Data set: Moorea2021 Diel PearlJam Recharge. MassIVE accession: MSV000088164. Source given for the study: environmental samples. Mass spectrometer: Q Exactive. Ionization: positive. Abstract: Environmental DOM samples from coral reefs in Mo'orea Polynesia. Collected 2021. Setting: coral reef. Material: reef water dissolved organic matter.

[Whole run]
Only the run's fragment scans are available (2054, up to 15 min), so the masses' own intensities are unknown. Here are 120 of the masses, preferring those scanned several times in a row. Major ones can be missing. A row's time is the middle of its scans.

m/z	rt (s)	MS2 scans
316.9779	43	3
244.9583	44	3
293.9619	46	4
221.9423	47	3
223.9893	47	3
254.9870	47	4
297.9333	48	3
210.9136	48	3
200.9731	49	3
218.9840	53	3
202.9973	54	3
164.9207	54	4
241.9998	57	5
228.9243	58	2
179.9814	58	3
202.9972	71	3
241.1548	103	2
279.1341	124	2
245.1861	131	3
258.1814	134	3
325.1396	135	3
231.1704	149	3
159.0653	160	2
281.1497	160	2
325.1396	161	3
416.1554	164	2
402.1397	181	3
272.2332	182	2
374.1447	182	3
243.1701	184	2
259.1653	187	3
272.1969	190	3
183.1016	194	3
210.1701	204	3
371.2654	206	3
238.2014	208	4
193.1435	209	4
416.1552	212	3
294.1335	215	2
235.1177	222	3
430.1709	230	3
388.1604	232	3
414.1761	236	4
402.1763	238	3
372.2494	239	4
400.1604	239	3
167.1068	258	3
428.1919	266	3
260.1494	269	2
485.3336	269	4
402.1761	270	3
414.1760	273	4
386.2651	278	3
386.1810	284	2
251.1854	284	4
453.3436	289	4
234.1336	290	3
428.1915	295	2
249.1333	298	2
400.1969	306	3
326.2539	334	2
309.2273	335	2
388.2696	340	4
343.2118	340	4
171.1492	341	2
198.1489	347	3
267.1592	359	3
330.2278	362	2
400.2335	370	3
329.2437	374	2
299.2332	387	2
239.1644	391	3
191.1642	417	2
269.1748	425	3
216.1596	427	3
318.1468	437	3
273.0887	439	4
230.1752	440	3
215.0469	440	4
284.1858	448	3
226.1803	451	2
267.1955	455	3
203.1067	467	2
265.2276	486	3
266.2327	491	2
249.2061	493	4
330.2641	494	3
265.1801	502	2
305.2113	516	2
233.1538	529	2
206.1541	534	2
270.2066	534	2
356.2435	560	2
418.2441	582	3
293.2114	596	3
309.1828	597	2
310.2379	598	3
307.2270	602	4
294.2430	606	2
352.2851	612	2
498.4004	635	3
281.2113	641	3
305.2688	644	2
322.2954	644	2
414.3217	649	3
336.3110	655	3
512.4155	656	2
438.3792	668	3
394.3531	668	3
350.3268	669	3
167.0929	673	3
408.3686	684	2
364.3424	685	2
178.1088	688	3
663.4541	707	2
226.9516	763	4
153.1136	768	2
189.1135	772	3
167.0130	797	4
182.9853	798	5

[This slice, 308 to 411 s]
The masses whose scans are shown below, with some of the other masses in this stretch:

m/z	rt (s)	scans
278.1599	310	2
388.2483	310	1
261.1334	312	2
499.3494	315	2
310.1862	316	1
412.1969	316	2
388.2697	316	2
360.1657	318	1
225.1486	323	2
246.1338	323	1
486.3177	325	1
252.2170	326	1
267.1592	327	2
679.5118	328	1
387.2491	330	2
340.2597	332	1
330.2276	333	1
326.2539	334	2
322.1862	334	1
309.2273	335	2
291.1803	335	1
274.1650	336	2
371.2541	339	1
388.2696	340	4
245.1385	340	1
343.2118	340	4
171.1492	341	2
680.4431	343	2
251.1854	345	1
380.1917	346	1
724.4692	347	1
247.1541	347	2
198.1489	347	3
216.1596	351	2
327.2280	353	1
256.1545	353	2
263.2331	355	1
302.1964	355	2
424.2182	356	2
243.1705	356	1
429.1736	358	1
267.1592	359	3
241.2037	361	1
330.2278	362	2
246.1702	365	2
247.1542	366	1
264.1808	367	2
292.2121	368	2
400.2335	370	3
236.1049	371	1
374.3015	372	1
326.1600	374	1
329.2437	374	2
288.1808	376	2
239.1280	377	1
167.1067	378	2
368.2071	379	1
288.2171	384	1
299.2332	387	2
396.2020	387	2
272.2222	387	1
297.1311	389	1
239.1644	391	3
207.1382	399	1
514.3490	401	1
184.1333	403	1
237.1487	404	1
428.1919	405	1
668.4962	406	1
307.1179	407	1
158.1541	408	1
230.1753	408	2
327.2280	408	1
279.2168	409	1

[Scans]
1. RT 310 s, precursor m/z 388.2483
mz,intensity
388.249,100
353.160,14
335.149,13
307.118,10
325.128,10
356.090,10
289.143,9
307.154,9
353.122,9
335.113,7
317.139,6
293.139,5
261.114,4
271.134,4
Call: No confident formula. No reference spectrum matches.

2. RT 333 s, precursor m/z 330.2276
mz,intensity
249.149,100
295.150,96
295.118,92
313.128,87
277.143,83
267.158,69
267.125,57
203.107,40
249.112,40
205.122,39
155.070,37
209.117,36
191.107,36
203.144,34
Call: Composition C17H32NO5+; not identified further. Much of the strong signal is not assigned to this ion.

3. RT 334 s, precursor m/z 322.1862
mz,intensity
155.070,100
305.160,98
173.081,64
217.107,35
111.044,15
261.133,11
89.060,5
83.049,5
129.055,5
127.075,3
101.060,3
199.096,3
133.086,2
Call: Tentatively 1,4,7,10,13-pentaoxacyclononadecane-14,19-dione, O=C1CCCCC(=O)OCCOCCOCCOCCO1 (C14H24O7, [M+NH4]+). Confidence 0.53.
Peak assignments: 83.049 C5H7O+ | 89.060 C4H9O2+ | 111.044 C6H7O2+ | 129.055 C6H9O3+ | 155.070 C8H11O3+ | 173.081 C8H13O4+ | 217.107 C10H17O5+ | 261.133 C12H21O6+ (C2H7NO lost) | 305.160 C14H25O7+ (NH3 lost)
Chance of each structure for C14H24O7 [M+NH4]+: 1,4,7,10,13-pentaoxacyclononadecane-14,19-dione, O=C1CCCCC(=O)OCCOCCOCCOCCO1 (0.53) | none of these (0.47)

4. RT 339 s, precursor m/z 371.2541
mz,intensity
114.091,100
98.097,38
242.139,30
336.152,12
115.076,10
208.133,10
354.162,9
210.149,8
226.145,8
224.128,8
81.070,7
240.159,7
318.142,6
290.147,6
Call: Ion C19H35N2O5+, likely [M+H]+ of C19H34N2O5; structure open. Confidence 0.71. Class: Fatty Acyls. A better scan would help confirm this.
Peak assignments: 81.070 C6H9+ | 98.097 C6H12N+ | 114.091 C6H12NO+ | 115.076 C6H11O2+ | 208.133 C12H18NO2+ | 210.149 C12H20NO2+ | 224.128 C12H18NO3+ | 226.145 C12H20NO3+ | 240.159 C13H22NO3+ | 242.139 C12H20NO4+

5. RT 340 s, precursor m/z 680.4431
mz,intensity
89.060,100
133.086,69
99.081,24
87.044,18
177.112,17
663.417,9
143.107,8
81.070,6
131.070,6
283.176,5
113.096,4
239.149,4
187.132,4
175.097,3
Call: [M+NH4]+ of C30H62O15; a weak lead is OCCOCCOCCOCCOCCOCCOCCCCOCCOCCOCCOCCOCCOCCOCCO or something close to it. Confidence 0.52. Class: Organooxygen compounds.
Peak assignments: 81.070 C6H9+ | 87.044 C4H7O2+ | 89.060 C4H9O2+ | 99.081 C6H11O+ | 113.096 C7H13O+ | 131.070 C6H11O3+ | 133.086 C6H13O3+ | 143.107 C8H15O2+ | 177.112 C8H17O4+ | 239.149 C10H23O6+ | 283.176 C12H27O7+ | 663.417 C30H63O15+ (NH3 lost)

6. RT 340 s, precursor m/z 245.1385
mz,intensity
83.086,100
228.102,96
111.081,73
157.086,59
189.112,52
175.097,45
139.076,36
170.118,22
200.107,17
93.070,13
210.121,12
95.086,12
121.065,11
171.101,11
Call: Neutral losses: C6H10O5 to 83.086. Fragments with one fitting formula: 170.118 C9H16NO2+, 157.086 C8H13O3+, 139.076 C8H11O2+, 111.081 C7H11O+, 95.086 C7H11+, 93.070 C7H9+, 83.086 C6H11+. No confident formula. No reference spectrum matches.

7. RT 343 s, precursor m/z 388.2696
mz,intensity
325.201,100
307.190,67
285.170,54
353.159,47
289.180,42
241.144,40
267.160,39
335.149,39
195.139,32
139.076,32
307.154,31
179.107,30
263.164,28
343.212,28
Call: Tentative composition C20H38NO6+. Confidence 0.76.
Peak assignments: 139.076 C8H11O2+ | 179.107 C11H15O2+ | 195.139 C12H19O2+ | 241.144 C13H21O4+ | 285.170 C15H25O5+ | 289.180 C18H25O3+ | 307.190 C18H27O4+ | 325.201 C18H29O5+ | 343.212 C18H31O6+ (C2H7N lost)

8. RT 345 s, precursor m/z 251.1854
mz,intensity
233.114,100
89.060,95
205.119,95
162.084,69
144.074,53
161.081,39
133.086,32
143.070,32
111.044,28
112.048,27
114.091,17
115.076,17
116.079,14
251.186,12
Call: Composition C12H27O5+; not identified further. A better scan would help confirm this. Much of the strong signal is not assigned to this ion.

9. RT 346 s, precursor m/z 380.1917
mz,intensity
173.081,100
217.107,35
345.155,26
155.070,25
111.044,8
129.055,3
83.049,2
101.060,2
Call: [M+NH4]+ of C16H26O9, probably O=C(O)CCCCC(=O)OCCOCCOC(=O)CCCCC(=O)O. Confidence 0.79. Class: Carboxylic acids and derivatives.
Peak assignments: 111.044 C6H7O2+ | 155.070 C8H11O3+ | 173.081 C8H13O4+ from *CCOC(=O)CCCCC(=O)O | 217.107 C10H17O5+ from *CCOCCOC(=O)CCCCC(=O)O | 345.155 C16H25O8+ (H2O + NH3 lost)
Chance of each structure for C16H26O9 [M+NH4]+: O=C(O)CCCCC(=O)OCCOCCOC(=O)CCCCC(=O)O (0.79) | none of these (0.21)

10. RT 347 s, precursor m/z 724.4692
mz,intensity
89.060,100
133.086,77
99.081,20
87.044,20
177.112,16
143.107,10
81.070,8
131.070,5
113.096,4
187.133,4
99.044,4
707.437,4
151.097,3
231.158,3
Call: Tentative composition C32H70NO16+. Confidence 0.59.
Peak assignments: 81.070 C6H9+ | 87.044 C4H7O2+ | 89.060 C4H9O2+ | 99.044 C5H7O2+ | 99.081 C6H11O+ | 113.096 C7H13O+ | 131.070 C6H11O3+ | 133.086 C6H13O3+ | 143.107 C8H15O2+ | 177.112 C8H17O4+ | 187.133 C10H19O3+
Chance of each structure for C32H66O16 [M+NH4]+: OCCOCCOCCOCCOCCOCCOCCOCCCCOCCOCCOCCOCCOCCOCCOCCO (in silico) (0.11) | CCOCCOCCOCCOCCOCCOCCOCCOCCOCCOCCOCCOCCOCCOCCOCCO (0.04) | none of these (0.85)

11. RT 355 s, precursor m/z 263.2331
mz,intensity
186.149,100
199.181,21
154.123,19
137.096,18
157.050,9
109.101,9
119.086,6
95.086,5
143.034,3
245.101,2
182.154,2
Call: Ranked ion formulas (unconfirmed): C13H31N2O3+ 0.44. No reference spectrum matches.

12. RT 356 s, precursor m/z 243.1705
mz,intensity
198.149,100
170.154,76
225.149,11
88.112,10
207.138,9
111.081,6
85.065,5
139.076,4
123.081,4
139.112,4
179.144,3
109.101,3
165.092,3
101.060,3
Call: Ion C12H23N2O3+, likely [M+H]+ of C12H22N2O3; structure open. Confidence 0.71.
Peak assignments: 85.065 C5H9O+ | 88.112 C5H14N+ | 111.081 C7H11O+ | 139.076 C8H11O2+ | 170.154 C10H20NO+ (C2H3NO2 lost) | 198.149 C11H20NO2+ (CH3NO lost)

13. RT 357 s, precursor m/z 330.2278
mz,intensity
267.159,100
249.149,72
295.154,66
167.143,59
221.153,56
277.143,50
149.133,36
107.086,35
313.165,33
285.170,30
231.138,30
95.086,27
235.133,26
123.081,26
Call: Ion C17H32NO5+, likely [M+NH4]+ of C17H28O5; structure open. Confidence 0.86.
Peak assignments: 95.086 C7H11+ | 107.086 C8H11+ | 123.081 C8H11O+ | 149.133 C11H17+ | 167.143 C11H19O+ | 221.153 C14H21O2+ | 231.138 C15H19O2+ | 235.133 C14H19O3+ | 249.149 C15H21O3+ | 267.159 C15H23O4+ | 285.170 C15H25O5+ (C2H7N lost)

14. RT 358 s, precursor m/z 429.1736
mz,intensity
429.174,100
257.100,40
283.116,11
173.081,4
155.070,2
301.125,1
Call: [M+Na]+ of C18H30O10; a weak lead is O=C(O)CCCCC(=O)OCCOCCOCCOC(=O)CCCCC(=O)O or something close to it. Confidence 0.51. Class: Carboxylic acids and derivatives.
Peak assignments: 155.070 C8H11O3+ | 173.081 C8H13O4+ | 257.100 C10H18NaO6+ | 283.116 C12H20NaO6+ | 429.174 C18H30NaO10+ precursor
Chance of each structure for C18H30O10 [M+Na]+: O=C(O)CCCCC(=O)OCCOCCOCCOC(=O)CCCCC(=O)O (0.38) | none of these (0.62)

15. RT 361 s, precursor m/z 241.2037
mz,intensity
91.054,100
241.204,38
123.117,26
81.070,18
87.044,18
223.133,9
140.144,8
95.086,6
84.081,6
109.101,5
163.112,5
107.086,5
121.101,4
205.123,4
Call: Fragments with one fitting formula: 140.144 C9H18N+, 84.081 C5H10N+. No confident formula. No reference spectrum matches.

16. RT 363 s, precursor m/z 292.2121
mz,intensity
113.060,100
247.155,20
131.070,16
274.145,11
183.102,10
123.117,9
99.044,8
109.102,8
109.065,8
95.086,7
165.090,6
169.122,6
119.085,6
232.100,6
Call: Ion C14H30NO5+, likely [M+NH4]+ of C14H26O5; structure open. Confidence 0.89.
Peak assignments: 95.086 C7H11+ | 99.044 C5H7O2+ | 109.065 C7H9O+ | 109.102 C8H13+ | 113.060 C6H9O2+ | 119.085 C9H11+ | 123.117 C9H15+ | 131.070 C6H11O3+ | 247.155 C12H23O5+ (C2H7N lost)

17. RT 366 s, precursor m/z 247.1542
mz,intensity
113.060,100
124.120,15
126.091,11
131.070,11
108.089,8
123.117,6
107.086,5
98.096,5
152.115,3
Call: Ion C12H23O5+, likely [M+H]+ of C12H22O5; structure open. Confidence 0.83.
Peak assignments: 107.086 C8H11+ | 113.060 C6H9O2+ | 123.117 C9H15+ | 131.070 C6H11O3+

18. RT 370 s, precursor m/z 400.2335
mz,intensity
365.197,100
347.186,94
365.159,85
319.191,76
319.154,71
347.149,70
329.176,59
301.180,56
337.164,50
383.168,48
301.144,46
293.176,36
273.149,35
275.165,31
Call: Ion C20H34NO7+, likely [M+NH4]+ of C20H30O7; structure open. Confidence 0.90.
Peak assignments: 273.149 C17H21O3+ | 275.165 C17H23O3+ | 301.144 C18H21O4+ | 301.180 C19H25O3+ | 319.154 C18H23O5+ | 319.191 C19H27O4+ | 329.176 C20H25O4+ | 337.164 C18H25O6+ | 347.186 C20H27O5+ (2 H2O + NH3 lost) | 365.197 C20H29O6+ (H2O + NH3 lost)

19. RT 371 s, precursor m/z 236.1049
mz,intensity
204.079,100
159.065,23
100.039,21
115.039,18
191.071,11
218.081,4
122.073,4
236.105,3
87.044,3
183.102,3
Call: Ion C10H19ClNO3+, likely [M+H]+ of C10H18ClNO3; structure open. Confidence 0.76. Class: Fatty Acyls. A better scan would help confirm this.
Peak assignments: 100.039 C4H6NO2+ | 115.039 C5H7O3+ | 204.079 C9H15ClNO2+ (CH4O lost) | 236.105 C10H19ClNO3+ precursor
Chance of each structure for C10H18ClNO3 [M+H]+: COC(=O)CCC(=O)NCCCCCCl (in silico) (0.17) | none of these (0.83)

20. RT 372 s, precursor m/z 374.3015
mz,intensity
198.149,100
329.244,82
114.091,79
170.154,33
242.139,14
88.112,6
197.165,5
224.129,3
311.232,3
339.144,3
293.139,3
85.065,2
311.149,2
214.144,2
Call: Tentative composition C19H40N3O4+. Confidence 0.55.
Peak assignments: 88.112 C5H14N+ | 114.091 C6H12NO+ | 170.154 C10H20NO+ | 197.165 C11H21N2O+ | 198.149 C11H20NO2+ | 329.244 C17H33N2O4+ (C2H7N lost)

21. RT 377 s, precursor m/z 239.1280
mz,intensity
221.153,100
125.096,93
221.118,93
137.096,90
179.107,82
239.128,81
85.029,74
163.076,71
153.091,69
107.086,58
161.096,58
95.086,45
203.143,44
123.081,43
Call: Ion C13H19O4+, likely [M+H]+ of C13H18O4; structure open. Confidence 0.83.
Peak assignments: 85.029 C4H5O2+ | 95.086 C7H11+ | 107.086 C8H11+ | 123.081 C8H11O+ | 125.096 C8H13O+ | 137.096 C9H13O+ | 153.091 C9H13O2+ (C4H6O2 lost) | 161.096 C11H13O+ (C2H6O3 lost) | 163.076 C10H11O2+ (C3H8O2 lost) | 179.107 C11H15O2+ (C2H4O2 lost) | 221.118 C13H17O3+ (H2O lost) | 239.128 C13H19O4+ precursor

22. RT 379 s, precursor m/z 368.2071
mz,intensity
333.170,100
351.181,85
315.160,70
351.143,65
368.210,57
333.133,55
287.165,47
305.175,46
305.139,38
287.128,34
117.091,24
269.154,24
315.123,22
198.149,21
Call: Neutral losses: NH3 to 351.181, H2O + NH3 to 333.170. Ranked ion formulas (unconfirmed): C19H30NO6+ 0.87. If right, neutral C19H26O6, [M+NH4]+. Assuming C19H30NO6+: assigned ions: 351.181 C19H27O6+, 333.170 C19H25O5+, 315.160 C19H23O4+, 305.175 C18H25O4+, 305.139 C17H21O5+, 287.165 C18H23O3+, 287.128 C17H19O4+, 269.154 C18H21O2+, 198.149 C11H20NO2+, 117.091 C6H13O2+. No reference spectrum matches.

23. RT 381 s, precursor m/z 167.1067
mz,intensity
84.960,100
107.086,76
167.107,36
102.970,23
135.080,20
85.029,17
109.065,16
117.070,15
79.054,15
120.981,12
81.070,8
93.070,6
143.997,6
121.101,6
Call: Ion C10H15O2+, likely [M+H]+ of C10H14O2; structure open. Confidence 0.82.
Peak assignments: 79.054 C6H7+ (C4H8O2 lost) | 81.070 C6H9+ (C4H6O2 lost) | 85.029 C4H5O2+ (C6H10 lost) | 93.070 C7H9+ (C3H6O2 lost) | 107.086 C8H11+ (C2H4O2 lost) | 109.065 C7H9O+ (C3H6O lost) | 117.070 C9H9+ | 121.101 C9H13+ (CH2O2 lost) | 135.080 C9H11O+ (CH4O lost) | 167.107 C10H15O2+ precursor

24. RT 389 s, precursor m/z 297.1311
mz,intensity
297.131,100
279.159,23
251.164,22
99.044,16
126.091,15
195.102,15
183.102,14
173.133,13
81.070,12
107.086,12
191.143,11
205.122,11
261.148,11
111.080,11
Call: Composition C13H22NaO6+; not identified further. This ion alone may not settle the call. Confidence 0.94.
Peak assignments: 81.070 C6H9+ | 99.044 C5H7O2+ | 107.086 C8H11+ | 111.080 C7H11O+ | 183.102 C10H15O3+ | 195.102 C11H15O3+ | 205.122 C13H17O2+ | 297.131 C13H22NaO6+ precursor

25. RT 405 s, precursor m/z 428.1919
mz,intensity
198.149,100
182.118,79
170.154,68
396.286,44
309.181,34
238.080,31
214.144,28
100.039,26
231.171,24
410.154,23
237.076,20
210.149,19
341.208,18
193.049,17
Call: Tentative composition C20H30NO9+. Confidence 0.84.
Peak assignments: 170.154 C10H20NO+ | 182.118 C10H16NO2+ | 193.049 C10H9O4+ | 198.149 C11H20NO2+ | 210.149 C12H20NO2+ | 214.144 C11H20NO3+ | 237.076 C12H13O5+

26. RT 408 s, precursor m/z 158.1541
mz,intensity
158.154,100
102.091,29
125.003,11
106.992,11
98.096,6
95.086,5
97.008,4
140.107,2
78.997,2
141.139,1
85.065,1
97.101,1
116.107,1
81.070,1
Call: Composition C9H20NO+; not identified further. Confidence 1.00.
Peak assignments: 85.065 C5H9O+ (C4H11N lost) | 95.086 C7H11+ | 98.096 C6H12N+ (C3H8O lost) | 102.091 C5H12NO+ (C4H8 lost) | 158.154 C9H20NO+ precursor

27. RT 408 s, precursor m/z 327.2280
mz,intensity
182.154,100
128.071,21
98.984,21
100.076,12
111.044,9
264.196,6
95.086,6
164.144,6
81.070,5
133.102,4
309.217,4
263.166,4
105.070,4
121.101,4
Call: Composition C17H31N2O4+; not identified further. Confidence 1.00.
Peak assignments: 81.070 C6H9+ | 95.086 C7H11+ | 100.076 C5H10NO+ | 111.044 C6H7O2+ | 128.071 C6H10NO2+ | 133.102 C10H13+ | 164.144 C11H18N+ | 182.154 C11H20NO+ | 264.196 C16H26NO2+ (CH5NO2 lost) | 309.217 C17H29N2O3+ (H2O lost)

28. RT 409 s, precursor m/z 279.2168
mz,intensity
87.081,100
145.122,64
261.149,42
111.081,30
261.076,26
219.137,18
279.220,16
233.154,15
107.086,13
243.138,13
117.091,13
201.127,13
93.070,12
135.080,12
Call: Ion C14H31O5+, likely [M+H]+ of C14H30O5; structure open. Confidence 0.91. Class: Organooxygen compounds.
Peak assignments: 87.081 C5H11O+ | 93.070 C7H9+ | 107.086 C8H11+ | 111.081 C7H11O+ | 117.091 C6H13O2+ | 135.080 C9H11O+ | 145.122 C8H17O2+ | 279.220 C14H31O5+ precursor
Chance of each structure for C14H30O5 [M+H]+: CCOCC(C)OCC(C)OCC(C)OCC(C)O (0.22) | 2-[2-[2-(2-ethoxypropoxy)propoxy]propoxy]propan-1-ol, CCOC(C)COC(C)COC(C)COC(C)CO (0.10) | none of these (0.68)

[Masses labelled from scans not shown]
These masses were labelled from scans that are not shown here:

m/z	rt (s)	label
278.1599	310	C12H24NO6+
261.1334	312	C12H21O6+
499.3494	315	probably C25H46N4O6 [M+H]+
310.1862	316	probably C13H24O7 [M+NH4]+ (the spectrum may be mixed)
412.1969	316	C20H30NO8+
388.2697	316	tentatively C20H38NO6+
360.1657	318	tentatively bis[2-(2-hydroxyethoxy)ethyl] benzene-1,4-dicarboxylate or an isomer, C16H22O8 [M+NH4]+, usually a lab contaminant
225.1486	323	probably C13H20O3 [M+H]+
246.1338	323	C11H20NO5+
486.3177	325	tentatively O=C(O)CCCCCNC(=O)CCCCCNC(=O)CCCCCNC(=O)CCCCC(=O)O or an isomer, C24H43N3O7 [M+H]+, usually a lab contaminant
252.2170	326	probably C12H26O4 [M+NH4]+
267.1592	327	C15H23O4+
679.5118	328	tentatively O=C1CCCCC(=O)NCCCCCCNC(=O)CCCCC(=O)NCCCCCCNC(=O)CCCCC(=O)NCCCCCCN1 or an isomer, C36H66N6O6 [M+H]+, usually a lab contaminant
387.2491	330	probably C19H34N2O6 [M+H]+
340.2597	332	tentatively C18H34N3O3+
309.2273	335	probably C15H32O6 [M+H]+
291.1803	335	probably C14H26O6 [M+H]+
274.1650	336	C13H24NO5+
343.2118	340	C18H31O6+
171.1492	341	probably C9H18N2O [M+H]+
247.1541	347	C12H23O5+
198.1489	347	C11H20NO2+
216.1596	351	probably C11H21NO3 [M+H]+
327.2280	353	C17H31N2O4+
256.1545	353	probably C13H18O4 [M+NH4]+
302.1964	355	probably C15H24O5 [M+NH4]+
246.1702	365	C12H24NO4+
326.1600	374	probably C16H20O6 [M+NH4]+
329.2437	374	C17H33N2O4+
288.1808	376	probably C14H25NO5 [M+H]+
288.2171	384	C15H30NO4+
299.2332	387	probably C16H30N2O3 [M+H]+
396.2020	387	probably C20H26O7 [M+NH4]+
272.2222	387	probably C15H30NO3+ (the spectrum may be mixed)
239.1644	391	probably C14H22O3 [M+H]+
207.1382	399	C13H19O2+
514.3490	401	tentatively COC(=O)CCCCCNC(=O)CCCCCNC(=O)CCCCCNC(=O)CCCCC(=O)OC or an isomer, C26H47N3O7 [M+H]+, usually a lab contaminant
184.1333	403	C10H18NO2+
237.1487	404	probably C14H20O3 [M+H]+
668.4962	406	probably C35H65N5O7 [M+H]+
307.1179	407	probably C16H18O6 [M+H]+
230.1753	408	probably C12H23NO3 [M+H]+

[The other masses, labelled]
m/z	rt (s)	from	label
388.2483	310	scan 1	no label
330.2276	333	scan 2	probably C17H32NO5+ (the spectrum may be mixed)
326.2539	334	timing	probably [M+NH4]+ of the molecule that gives 309.2273 (C15H32O6)
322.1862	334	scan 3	tentatively 1,4,7,10,13-pentaoxacyclononadecane-14,19-dione, C14H24O7 [M+NH4]+, usually a lab contaminant
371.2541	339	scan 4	probably C19H34N2O5 [M+H]+
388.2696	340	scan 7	tentatively C20H38NO6+
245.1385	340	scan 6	no label
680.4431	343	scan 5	tentatively OCCOCCOCCOCCOCCOCCOCCCCOCCOCCOCCOCCOCCOCCOCCO or an isomer, C30H62O15 [M+NH4]+, usually a lab contaminant
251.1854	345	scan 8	probably C12H27O5+ (the spectrum may be mixed)
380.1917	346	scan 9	likely O=C(O)CCCCC(=O)OCCOCCOC(=O)CCCCC(=O)O, C16H26O9 [M+NH4]+, usually a lab contaminant
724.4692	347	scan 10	tentatively C32H70NO16+, in a PEG-type series, so probably a contaminant
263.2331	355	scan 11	no label
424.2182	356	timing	probably [M+NH4]+ of the molecule that gives 429.1736 (tentatively O=C(O)CCCCC(=O)OCCOCCOCCOC(=O)CCCCC(=O)O or an isomer), usually a lab contaminant
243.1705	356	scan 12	probably C12H22N2O3 [M+H]+
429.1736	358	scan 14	tentatively O=C(O)CCCCC(=O)OCCOCCOCCOC(=O)CCCCC(=O)O or an isomer, C18H30O10 [M+Na]+, usually a lab contaminant
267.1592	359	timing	probably [M+H-H2O]+ of the molecule that gives 302.1964 (C15H24O5)
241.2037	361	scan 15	no label
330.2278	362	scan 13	probably C17H28O5 [M+NH4]+
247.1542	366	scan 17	probably C12H22O5 [M+H]+
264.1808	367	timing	probably [M+NH4]+ of the molecule that gives 247.1542 (C12H22O5)
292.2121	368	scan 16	probably C14H26O5 [M+NH4]+
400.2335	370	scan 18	probably C20H30O7 [M+NH4]+
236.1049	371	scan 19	probably C10H18ClNO3 [M+H]+
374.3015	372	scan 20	tentatively C19H40N3O4+
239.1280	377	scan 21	probably C13H18O4 [M+H]+
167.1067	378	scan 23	probably C10H14O2 [M+H]+
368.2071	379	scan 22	no label
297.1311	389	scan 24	probably C13H22NaO6+
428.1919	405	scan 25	tentatively C20H30NO9+
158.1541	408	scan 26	C9H20NO+
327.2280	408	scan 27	C17H31N2O4+
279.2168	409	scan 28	probably C14H30O5 [M+H]+

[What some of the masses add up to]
- At 335 s, 2 masses probably come from one molecule, C15H32O6: 309.2273 [M+H]+ and 326.2539 [M+NH4]+.
- At 355 s, 2 masses probably come from one molecule, C15H24O5: 302.1964 [M+NH4]+ and 267.1592 [M+H-H2O]+.
- At 358 s, 2 masses probably come from one molecule, tentatively O=C(O)CCCCC(=O)OCCOCCOCCOC(=O)CCCCC(=O)O or an isomer (C18H30O10), usually a lab contaminant: 429.1736 [M+Na]+ and 424.2182 [M+NH4]+.
- At 366 s, 2 masses probably come from one molecule, C12H22O5: 247.1542 [M+H]+ and 264.1808 [M+NH4]+.